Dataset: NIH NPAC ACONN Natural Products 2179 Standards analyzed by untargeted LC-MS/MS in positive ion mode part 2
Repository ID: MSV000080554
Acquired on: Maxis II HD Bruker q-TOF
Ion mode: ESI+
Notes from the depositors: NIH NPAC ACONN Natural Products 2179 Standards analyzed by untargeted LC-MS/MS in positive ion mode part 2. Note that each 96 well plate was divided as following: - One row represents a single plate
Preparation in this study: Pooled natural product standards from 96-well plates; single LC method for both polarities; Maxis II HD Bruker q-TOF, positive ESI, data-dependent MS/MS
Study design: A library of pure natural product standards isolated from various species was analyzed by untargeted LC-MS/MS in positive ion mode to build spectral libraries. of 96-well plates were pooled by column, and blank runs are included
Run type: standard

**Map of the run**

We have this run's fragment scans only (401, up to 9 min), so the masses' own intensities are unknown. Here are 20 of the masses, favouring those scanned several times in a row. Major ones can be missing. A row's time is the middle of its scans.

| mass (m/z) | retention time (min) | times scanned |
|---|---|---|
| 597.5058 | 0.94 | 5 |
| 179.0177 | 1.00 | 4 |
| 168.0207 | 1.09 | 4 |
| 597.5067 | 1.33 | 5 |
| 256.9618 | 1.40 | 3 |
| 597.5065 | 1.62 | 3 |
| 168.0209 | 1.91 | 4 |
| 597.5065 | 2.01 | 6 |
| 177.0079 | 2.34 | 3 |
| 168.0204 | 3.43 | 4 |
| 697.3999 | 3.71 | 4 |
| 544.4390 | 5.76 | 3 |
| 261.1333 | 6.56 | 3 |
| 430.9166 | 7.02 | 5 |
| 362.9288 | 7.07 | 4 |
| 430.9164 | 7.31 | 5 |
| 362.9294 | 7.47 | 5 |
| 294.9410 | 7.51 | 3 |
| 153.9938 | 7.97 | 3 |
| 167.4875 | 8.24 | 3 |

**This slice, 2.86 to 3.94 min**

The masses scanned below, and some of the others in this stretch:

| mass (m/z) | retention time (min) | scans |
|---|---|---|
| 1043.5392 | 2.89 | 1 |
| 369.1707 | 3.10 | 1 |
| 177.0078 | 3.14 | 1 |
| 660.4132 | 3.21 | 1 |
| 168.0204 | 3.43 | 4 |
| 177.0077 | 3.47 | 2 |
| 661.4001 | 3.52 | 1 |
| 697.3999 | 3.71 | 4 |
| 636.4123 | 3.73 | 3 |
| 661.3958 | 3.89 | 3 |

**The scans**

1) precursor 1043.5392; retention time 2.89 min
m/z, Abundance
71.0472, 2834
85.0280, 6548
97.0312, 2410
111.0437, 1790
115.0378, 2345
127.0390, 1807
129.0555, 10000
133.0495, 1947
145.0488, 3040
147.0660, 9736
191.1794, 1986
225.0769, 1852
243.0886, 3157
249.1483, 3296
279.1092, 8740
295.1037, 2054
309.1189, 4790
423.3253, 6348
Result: Fragments: 279.1092 C11H19O8+, 147.0660 C6H11O4+, 129.0555 C6H9O3+, 85.0280 C4H5O2+. C=C1CCC2(C(=O)OC3OC(CO)C(O)C(O)C3O)CCC3(C)C(=CCC4C5(C)CCC(OC6OC(CO)C(OC7OC(C)C(O)C(O)C7O)C(OC7OCC(O)C(O)C7O)C6O)C(C)(C)C5CCC43C)C2C1 or a close isomer (C52H82O21, [M+H]+). Class: Prenol lipids.
Chance of each structure for C52H82O21 [M+H]+:
- C=C1CCC2(C(=O)OC3OC(CO)C(O)C(O)C3O)CCC3(C)C(=CCC4C5(C)CCC(OC6OC(CO)C(OC7OC(C)C(O)C(O)C7O)C(OC7OCC(O)C(O)C7O)C6O)C(C)(C)C5CCC43C)C2C1 (49%)
- C=C1CCC2(C(=O)OC3OC(O)C(COC4OC(CO)C(O)C(O)C4O)C(O)C3O)CCC3(C)C(=CCC4C5(C)CCC(OC6OCC(O)C(O)C6OC6OC(C)C(O)C(O)C6O)C(C)(C)C5CCC43C)C2C1 (8%)
- C=C1CCC2(C(=O)OC3OC(CO)C(O)C(O)C3O)CCC3(C)C(=CCC4C5(C)CCC(OC6OCC(O)C(OC7OC(CO)C(O)C(O)C7OC7OC(C)C(O)C(O)C7O)C6O)C(C)(C)C5CCC43C)C2C1 (7%)
- something else (36%)

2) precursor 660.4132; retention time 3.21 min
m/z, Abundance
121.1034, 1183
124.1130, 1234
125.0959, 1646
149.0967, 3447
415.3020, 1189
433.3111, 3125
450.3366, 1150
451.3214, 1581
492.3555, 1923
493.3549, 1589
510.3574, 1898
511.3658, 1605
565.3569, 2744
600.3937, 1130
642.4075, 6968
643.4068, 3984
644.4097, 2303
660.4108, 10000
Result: Assigned product ions: 642.4075 C37H56NO8+, 433.3111 C30H41O2+, 149.0967 C10H13O+. The ion is C37H58NO9+. Class: Steroids and steroid derivatives.

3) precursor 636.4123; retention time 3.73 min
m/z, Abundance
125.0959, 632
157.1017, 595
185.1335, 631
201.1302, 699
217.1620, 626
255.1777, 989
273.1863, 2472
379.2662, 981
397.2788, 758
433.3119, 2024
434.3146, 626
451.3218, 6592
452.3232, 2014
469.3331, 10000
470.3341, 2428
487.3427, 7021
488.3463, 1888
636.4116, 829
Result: Assigned product ions: 487.3427 C30H47O5+, 273.1863 C18H25O2+. C35H58NO9+; most likely C35H54O9 as [M+NH4]+. No structure assigned.

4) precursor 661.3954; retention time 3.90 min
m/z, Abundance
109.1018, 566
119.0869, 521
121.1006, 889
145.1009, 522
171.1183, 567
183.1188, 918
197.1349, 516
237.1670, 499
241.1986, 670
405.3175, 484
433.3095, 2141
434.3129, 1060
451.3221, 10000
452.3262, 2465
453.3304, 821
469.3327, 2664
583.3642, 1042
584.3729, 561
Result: Peaks explained: 583.3642 C35H51O7+, 433.3095 C30H41O2+, 183.1188 C14H15+, 171.1183 C13H15+, 121.1006 C9H13+, 109.1018 C8H13+. The ion is C37H57O10+. Class: Steroids and steroid derivatives.
Chance of each structure for C37H56O10 [M+H]+:
- Cimiracemoside J, C=C(C)C1OC23OC1CC(C)C2C1(C)C(OC(C)=O)CC24CC25CCC(OC2OCC(O)C(O)C2O)C(C)(C)C5CCC4C1(C)C3O (5%)
- CC(=O)OC(C)(C)C1OC23OC1CC(C)C2C1(C)CCC24CC25CCC(OC2OCC(O)C(O)C2O)C(C)(C)C5CC=C4C1(C)C3O (3%)
- 26-Deoxyactein, CC(=O)OC1CC23CC24CCC(OC2OCC(O)C(O)C2O)C(C)(C)C4CCC3C2(C)CC3OC4(CC(C)C3C12C)OCC1(C)OC14 (3%)
- something else (89%)

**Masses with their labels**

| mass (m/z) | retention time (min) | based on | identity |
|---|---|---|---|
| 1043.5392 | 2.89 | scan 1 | C=C1CCC2(C(=O)OC3OC(CO)C(O)C(O)C3O)CCC3(C)C(=CCC4C5(C)CCC(OC6OC(CO)C(OC7OC(C)C(O)C(O)C7O)C(OC7OCC(O)C(O)C7O)C6O)C(C)(C)C5CCC43C)C2C1 or an isomer, C52H82O21 [M+H]+ |
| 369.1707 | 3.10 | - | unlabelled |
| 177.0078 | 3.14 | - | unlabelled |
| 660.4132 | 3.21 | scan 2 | C37H58NO9+ |
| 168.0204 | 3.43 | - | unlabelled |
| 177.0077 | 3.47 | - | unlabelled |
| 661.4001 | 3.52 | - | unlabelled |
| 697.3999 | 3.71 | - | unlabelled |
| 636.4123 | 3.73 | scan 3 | probably C35H54O9 [M+NH4]+ |
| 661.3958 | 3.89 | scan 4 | C37H57O10+ |